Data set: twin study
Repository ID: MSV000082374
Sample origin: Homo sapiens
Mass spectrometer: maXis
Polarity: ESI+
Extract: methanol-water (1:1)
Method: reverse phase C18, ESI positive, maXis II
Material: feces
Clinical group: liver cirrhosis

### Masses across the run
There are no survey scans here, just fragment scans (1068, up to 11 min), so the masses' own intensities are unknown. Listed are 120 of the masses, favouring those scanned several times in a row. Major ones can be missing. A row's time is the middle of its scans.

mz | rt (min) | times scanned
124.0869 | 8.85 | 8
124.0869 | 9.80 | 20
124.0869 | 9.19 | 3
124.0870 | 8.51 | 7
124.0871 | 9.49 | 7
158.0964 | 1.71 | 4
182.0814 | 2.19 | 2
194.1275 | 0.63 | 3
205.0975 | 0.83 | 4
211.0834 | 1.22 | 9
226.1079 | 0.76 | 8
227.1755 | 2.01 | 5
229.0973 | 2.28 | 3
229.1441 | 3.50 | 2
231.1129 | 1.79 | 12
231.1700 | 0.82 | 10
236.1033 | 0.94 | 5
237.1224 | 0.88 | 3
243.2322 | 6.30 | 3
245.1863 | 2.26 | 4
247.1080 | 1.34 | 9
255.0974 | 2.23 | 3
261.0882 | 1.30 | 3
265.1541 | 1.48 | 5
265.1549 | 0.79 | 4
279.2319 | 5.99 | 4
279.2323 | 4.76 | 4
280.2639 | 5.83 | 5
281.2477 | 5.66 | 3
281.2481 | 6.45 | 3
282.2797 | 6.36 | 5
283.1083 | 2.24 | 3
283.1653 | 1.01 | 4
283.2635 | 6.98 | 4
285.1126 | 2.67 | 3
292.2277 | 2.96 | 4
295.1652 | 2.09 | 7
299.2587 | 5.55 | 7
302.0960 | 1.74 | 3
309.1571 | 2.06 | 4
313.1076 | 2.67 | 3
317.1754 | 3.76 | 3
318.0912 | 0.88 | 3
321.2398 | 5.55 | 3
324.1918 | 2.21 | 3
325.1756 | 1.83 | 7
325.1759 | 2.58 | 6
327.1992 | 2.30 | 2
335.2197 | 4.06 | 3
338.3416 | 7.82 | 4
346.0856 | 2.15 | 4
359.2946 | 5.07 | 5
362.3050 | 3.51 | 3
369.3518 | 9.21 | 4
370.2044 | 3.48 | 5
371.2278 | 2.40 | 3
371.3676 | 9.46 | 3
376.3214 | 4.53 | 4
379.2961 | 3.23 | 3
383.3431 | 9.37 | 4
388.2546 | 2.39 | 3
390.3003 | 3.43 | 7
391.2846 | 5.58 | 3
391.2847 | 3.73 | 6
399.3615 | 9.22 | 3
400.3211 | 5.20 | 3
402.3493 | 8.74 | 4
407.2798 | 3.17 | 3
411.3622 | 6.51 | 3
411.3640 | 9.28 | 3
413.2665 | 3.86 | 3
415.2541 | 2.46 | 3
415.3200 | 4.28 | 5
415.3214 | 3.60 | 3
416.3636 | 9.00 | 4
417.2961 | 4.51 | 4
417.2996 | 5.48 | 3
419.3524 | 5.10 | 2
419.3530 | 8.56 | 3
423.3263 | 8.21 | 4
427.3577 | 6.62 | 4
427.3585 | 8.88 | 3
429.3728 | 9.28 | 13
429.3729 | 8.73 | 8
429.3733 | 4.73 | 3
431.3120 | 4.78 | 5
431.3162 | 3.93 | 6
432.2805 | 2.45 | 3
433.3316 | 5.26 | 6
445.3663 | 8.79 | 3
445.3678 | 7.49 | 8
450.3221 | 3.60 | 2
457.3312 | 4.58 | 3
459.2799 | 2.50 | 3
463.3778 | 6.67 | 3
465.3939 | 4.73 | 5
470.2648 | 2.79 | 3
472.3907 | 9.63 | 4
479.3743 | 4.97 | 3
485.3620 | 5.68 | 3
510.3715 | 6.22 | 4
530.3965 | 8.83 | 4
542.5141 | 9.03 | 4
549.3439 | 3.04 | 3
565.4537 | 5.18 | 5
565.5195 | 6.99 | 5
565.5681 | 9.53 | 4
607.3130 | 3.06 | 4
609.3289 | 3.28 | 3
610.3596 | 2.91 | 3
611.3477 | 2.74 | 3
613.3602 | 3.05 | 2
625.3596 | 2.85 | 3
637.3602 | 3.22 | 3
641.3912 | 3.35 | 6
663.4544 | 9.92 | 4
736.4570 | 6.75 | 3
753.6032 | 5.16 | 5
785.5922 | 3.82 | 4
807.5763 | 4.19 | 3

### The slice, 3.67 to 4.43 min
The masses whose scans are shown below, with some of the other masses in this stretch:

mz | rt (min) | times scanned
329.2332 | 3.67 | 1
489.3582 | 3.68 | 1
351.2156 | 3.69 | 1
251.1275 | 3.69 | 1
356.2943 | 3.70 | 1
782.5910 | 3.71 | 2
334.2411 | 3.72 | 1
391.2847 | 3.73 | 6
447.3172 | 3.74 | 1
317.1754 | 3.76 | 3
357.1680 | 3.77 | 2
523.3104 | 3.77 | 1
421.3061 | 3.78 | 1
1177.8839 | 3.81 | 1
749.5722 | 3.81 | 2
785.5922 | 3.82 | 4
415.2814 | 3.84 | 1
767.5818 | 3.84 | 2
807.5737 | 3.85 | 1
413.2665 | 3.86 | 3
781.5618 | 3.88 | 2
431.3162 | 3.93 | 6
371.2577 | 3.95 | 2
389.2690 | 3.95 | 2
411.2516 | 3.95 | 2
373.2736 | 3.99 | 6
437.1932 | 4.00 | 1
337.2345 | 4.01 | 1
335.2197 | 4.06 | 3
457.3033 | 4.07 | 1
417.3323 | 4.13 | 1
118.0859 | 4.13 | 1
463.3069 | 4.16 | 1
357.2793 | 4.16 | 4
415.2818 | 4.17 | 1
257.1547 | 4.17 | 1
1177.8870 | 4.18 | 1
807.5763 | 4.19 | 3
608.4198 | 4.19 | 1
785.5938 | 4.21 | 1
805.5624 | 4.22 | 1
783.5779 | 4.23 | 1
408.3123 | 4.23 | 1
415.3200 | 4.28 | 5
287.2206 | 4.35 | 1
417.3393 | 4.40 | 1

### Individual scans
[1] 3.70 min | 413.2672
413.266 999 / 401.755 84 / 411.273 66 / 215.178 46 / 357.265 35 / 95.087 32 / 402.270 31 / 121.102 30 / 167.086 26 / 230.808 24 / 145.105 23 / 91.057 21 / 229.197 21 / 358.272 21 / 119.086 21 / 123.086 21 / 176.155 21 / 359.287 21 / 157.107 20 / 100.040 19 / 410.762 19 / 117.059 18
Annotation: Tentative composition C24H38NaO4+. This scan alone may not settle the call.

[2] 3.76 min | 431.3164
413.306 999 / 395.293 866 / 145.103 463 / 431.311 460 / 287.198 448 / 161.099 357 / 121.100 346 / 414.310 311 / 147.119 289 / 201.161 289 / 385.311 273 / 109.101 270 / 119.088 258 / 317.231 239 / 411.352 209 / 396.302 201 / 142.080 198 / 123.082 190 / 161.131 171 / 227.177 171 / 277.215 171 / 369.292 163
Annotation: Ion formula C27H43O4+; adduct and structure open.

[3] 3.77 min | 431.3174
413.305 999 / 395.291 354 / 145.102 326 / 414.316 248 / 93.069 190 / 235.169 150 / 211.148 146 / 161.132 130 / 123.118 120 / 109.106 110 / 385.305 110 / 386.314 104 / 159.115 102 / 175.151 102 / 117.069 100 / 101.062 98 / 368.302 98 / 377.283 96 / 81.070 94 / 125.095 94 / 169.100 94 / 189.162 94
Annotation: Tentative composition C27H43O4+. This scan alone may not settle the call. Estimated probability 0.86.
Peak formulas, by exact mass: 81.070: C6H9+; 93.069: C7H9+; 117.069: C9H9+; 125.095: C8H13O+; 145.102: C11H13+; 161.132: C12H17+; 211.148: C16H19+; 235.169: C15H23O2+; 377.283: C27H37O+ loss of 3 H2O; 413.305: C27H41O3+ loss of H2O

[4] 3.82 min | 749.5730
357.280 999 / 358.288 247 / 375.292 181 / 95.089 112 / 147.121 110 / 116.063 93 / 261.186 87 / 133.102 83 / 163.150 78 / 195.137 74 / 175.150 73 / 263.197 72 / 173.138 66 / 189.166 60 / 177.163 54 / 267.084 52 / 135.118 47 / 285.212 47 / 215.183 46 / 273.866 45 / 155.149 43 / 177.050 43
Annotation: Tentative composition C48H77O6+. This scan alone may not settle the call. Estimated probability 0.88.
Peak formulas, by exact mass: 261.186: C17H25O2+; 357.280: C24H37O2+; 358.288: C24H38O2+•

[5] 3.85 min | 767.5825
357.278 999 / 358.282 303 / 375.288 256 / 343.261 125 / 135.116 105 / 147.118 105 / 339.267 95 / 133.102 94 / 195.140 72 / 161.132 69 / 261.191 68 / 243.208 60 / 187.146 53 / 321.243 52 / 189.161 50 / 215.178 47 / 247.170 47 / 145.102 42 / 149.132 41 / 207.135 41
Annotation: Ion formula C48H79O7+; adduct and structure open. Estimated probability 0.96. Likely class: Steroids and steroid derivatives. This scan alone may not settle the call.
Peak formulas, by exact mass: 133.102: C10H13+; 145.102: C11H13+; 149.132: C11H17+; 161.132: C12H17+; 247.170: C16H23O2+; 321.243: C20H33O3+; 339.267: C24H35O+; 357.278: C24H37O2+; 375.288: C24H39O3+

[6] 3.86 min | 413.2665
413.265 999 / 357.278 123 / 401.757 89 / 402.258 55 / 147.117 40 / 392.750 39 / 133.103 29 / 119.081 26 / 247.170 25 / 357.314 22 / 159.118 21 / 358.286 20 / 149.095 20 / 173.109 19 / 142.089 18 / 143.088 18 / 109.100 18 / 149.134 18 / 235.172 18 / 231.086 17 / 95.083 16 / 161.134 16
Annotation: Tentative composition C24H38NaO4+.

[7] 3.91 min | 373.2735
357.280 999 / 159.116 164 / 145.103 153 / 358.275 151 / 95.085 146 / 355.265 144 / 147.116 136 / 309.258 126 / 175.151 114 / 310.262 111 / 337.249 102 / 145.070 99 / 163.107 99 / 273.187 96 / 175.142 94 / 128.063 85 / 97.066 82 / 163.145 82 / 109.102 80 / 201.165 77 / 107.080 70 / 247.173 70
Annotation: Ion formula C24H37O3+; adduct and structure open.

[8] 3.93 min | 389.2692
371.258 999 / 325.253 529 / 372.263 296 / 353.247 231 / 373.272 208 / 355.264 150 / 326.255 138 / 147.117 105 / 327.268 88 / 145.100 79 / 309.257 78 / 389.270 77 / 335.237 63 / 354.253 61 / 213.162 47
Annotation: [M+H]+ of C24H36O4; a weak lead is 3,12-Diketocholanic acid, CC(CCC(=O)O)C1CCC2C3CCC4CC(=O)CCC4(C)C3CC(=O)C12C or something close to it. Estimated probability 0.51. Likely class: Steroids and steroid derivatives.
Peak formulas, by exact mass: 147.117: C11H15+; 309.257: C23H33+ loss of CH4O4; 325.253: C23H33O+ loss of CH2O2 + H2O; 327.268: C23H35O+ loss of CH2O3; 335.237: C24H31O+ loss of 3 H2O; 353.247: C24H33O2+ loss of 2 H2O; 371.258: C24H35O3+ loss of H2O; 389.270: C24H37O4+ precursor
Structure candidates for C24H36O4 [M+H]+, most likely first: 3,12-Diketocholanic acid, CC(CCC(=O)O)C1CCC2C3CCC4CC(=O)CCC4(C)C3CC(=O)C12C (0.32); 7,12-Dioxo-5beta-cholan-24-oic acid, CC(CCC(=O)O)C1CCC2C3C(=O)CC4CCCCC4(C)C3CC(=O)C12C (0.05); not listed (0.63)

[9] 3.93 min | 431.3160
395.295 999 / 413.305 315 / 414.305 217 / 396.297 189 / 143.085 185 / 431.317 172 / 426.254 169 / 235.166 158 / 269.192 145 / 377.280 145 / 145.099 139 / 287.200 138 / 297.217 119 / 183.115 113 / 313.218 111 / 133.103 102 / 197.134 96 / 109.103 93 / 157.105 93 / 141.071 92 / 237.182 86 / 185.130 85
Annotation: Ion formula C27H43O4+; adduct and structure open. This scan alone may not settle the call. Estimated probability 0.97.
Peak formulas, by exact mass: 143.085: C11H11+; 287.200: C19H27O2+; 395.295: C27H39O2+ loss of 2 H2O; 413.305: C27H41O3+ loss of H2O; 431.317: C27H43O4+ precursor

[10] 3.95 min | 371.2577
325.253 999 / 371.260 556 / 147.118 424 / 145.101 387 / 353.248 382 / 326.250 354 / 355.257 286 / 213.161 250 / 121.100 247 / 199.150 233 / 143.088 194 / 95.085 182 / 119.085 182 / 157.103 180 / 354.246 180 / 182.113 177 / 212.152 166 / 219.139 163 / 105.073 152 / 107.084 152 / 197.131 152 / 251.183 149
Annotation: Comes out with scan 8, and the two masses fit one molecule, C24H36O4, as [M+H]+ there and [M+H-H2O]+ here. So this ion is probably C24H35O3+.

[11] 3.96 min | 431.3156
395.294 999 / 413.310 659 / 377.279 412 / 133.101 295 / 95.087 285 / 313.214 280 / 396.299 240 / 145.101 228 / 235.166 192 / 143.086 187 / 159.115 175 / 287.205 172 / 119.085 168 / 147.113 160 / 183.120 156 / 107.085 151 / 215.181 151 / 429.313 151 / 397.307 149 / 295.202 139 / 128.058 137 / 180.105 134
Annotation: Ion formula C27H43O4+; adduct and structure open.

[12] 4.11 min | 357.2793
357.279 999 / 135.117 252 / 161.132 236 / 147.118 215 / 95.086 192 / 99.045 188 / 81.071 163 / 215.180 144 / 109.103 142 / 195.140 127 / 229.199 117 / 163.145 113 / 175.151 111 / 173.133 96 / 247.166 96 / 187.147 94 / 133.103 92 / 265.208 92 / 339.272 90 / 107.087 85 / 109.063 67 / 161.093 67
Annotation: Ion formula C24H37O2+; adduct and structure open.

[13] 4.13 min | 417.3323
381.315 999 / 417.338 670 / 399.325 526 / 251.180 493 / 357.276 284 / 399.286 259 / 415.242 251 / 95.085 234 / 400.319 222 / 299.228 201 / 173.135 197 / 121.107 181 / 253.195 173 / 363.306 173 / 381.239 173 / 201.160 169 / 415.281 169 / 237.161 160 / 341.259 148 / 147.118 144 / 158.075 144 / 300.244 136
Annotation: By mass alone: 95.085 C7H11+. No formula scored well. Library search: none.

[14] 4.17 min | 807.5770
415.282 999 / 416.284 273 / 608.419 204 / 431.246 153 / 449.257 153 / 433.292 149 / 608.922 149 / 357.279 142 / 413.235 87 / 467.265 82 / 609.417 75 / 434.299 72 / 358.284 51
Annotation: Ion formula C48H80NaO8+; adduct and structure open. This scan alone may not settle the call. Estimated probability 0.94.
Peak formulas, by exact mass: 357.279: C24H37O2+; 415.282: C24H40NaO4+; 433.292: C24H42NaO5+; 467.265: C25H39O8+; 609.417: C38H57O6+

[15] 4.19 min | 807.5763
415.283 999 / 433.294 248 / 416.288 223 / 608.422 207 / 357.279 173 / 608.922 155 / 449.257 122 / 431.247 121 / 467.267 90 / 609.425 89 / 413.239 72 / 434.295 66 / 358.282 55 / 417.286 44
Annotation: Ion formula C48H80NaO8+; adduct and structure open. This scan alone may not settle the call. Estimated probability 0.94.
Peak formulas, by exact mass: 357.279: C24H37O2+; 415.283: C24H40NaO4+

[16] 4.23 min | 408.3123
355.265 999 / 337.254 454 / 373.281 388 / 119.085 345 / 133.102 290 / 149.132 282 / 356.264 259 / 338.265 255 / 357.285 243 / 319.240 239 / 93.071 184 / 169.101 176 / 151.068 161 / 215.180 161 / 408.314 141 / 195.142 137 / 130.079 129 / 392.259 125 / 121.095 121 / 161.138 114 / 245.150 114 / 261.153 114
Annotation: Tentative composition C24H42NO4+.

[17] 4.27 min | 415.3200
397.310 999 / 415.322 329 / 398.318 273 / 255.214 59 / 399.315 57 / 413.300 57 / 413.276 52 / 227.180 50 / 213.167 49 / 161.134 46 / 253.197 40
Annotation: [M+H-2H2O]+ of C27H46O5; a weak lead is trihydroxycholestanoic acid, CC(CCCC(C)C1CCC2C3C(O)CC4CC(O)CCC4(C)C3CC(O)C12C)C(=O)O or something close to it. Estimated probability 0.70. Likely class: Steroids and steroid derivatives. This scan alone may not settle the call.
Peak formulas, by exact mass: 227.180: C17H23+; 397.310: C27H41O2+ loss of H2O; 398.318: C27H42O2+•; 415.322: C27H43O3+ precursor
Structure candidates for C27H46O5 [M+H-2H2O]+, most likely first: trihydroxycholestanoic acid, CC(CCCC(C)C1CCC2C3C(O)CC4CC(O)CCC4(C)C3CC(O)C12C)C(=O)O (0.22); 1beta,3alpha,7alpha-trihydroxy-5beta-cholestan-26-oic acid, CC(CCCC(C)C1CCC2C3C(O)CC4CC(O)CC(O)C4(C)C3CCC12C)C(=O)O (0.03); CCC1C(O)C2C(CC(O)C3(C)C(C(C)CC(C)C(=O)O)CCC23)C2(C)CCC(O)CC12 (0.03); not listed (0.72)

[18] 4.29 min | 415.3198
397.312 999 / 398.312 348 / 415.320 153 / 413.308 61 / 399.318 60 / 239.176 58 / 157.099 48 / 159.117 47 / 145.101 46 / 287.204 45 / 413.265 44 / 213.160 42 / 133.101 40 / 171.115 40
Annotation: Ion formula C27H43O3+; adduct and structure open. This scan alone may not settle the call. Estimated probability 0.97.
Peak formulas, by exact mass: 133.101: C10H13+; 145.101: C11H13+; 159.117: C12H15+; 397.312: C27H41O2+ loss of H2O; 415.320: C27H43O3+ precursor

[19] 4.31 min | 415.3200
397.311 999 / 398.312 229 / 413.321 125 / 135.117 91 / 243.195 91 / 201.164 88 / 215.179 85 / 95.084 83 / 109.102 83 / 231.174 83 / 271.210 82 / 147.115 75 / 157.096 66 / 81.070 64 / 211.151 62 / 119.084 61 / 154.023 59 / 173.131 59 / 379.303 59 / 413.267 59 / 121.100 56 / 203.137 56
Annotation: Ion C27H43O3+, likely [M+H]+ of C27H42O3; structure open. Estimated probability 0.75. Likely class: Steroids and steroid derivatives.
Peak formulas, by exact mass: 81.070: C6H9+; 121.100: C9H13+; 135.117: C10H15+; 201.164: C15H21+; 215.179: C16H23+; 231.174: C16H23O+; 243.195: C14H27O3+; 397.311: C27H41O2+ loss of H2O

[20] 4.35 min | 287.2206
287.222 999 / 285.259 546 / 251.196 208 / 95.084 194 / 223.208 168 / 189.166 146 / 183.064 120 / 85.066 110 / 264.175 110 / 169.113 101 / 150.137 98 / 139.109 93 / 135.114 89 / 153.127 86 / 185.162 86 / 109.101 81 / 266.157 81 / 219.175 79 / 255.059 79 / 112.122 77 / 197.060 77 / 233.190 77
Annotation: Losses from the precursor: 3 H2O to 233.190. By mass alone: 109.101 C8H13+. No formula scored well. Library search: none.

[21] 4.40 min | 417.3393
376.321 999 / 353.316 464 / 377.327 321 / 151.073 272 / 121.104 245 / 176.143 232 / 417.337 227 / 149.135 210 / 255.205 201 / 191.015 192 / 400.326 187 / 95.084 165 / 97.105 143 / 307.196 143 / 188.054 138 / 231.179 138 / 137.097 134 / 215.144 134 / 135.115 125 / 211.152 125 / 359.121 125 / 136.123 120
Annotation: By mass alone: 137.097 C9H13O+. No formula scored well. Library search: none.

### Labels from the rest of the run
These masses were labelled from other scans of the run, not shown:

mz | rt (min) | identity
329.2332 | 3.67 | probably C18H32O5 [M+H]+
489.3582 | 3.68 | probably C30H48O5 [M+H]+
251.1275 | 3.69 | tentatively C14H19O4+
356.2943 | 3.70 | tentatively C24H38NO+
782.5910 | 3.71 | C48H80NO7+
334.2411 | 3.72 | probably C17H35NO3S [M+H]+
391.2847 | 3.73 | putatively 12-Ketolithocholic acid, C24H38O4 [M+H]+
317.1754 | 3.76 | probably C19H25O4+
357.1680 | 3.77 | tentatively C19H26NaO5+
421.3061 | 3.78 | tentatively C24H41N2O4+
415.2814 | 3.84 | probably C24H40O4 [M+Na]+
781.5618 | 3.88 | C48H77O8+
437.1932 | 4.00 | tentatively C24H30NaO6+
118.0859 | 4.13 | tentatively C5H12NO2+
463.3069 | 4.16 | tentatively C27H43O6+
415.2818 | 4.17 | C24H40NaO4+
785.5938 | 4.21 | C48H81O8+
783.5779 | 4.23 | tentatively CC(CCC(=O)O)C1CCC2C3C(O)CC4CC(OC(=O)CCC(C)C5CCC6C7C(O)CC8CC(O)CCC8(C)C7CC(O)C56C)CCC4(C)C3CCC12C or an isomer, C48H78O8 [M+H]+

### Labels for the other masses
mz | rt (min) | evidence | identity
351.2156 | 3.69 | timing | probably [M+Na]+ of the molecule that gives 329.2332 (C18H32O5)
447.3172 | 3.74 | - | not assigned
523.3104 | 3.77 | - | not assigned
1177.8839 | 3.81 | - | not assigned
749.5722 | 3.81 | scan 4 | tentatively C48H77O6+
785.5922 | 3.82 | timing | probably [2M+H]+ of the molecule that gives 415.2814 (C24H40O4)
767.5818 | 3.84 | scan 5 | probably C48H79O7+
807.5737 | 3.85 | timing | probably [2M+Na]+ of the molecule that gives 415.2814 (C24H40O4)
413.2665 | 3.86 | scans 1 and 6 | tentatively C24H38NaO4+
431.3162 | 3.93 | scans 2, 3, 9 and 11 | probably C27H43O4+
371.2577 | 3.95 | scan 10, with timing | probably [M+H-H2O]+ of the molecule that gives 389.2690 (tentatively 3,12-Diketocholanic acid or an isomer)
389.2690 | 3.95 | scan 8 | tentatively 3,12-Diketocholanic acid or an isomer, C24H36O4 [M+H]+
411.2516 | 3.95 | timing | probably [M+Na]+ of the molecule that gives 389.2690 (tentatively 3,12-Diketocholanic acid or an isomer)
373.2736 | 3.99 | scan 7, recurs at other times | probably C24H37O3+ (perhaps background, or a peak's tail)
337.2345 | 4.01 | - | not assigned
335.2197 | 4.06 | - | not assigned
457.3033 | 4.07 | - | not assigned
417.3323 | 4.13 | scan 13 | not assigned
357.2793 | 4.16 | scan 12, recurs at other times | probably C24H37O2+ (perhaps background, or a peak's tail)
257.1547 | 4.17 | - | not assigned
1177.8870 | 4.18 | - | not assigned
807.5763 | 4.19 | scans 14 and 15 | probably C48H80NaO8+
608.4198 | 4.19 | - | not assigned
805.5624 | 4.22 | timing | probably [M+Na]+ of the molecule that gives 783.5779 (C48H78O8)
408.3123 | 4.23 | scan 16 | tentatively C24H42NO4+
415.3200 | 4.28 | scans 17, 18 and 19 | tentatively trihydroxycholestanoic acid or an isomer, C27H46O5 [M+H-2H2O]+
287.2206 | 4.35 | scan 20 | not assigned
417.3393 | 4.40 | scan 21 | not assigned

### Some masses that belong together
- At 3.67 min, 2 masses probably come from one molecule, C18H32O5: 329.2332 [M+H]+ and 351.2156 [M+Na]+.
- At 3.84 min, 3 masses probably come from one molecule, C24H40O4: 415.2814 [M+Na]+, 785.5922 [2M+H]+ and 807.5737 [2M+Na]+.
- At 3.95 min, 3 masses probably come from one molecule, tentatively 3,12-Diketocholanic acid or an isomer (C24H36O4): 389.2690 [M+H]+, 411.2516 [M+Na]+ and 371.2577 [M+H-H2O]+.
- At 4.23 min, 2 masses probably come from one molecule, tentatively CC(CCC(=O)O)C1CCC2C3C(O)CC4CC(OC(=O)CCC(C)C5CCC6C7C(O)CC8CC(O)CCC8(C)C7CC(O)C56C)CCC4(C)C3CCC12C or an isomer (C48H78O8): 783.5779 [M+H]+ and 805.5624 [M+Na]+.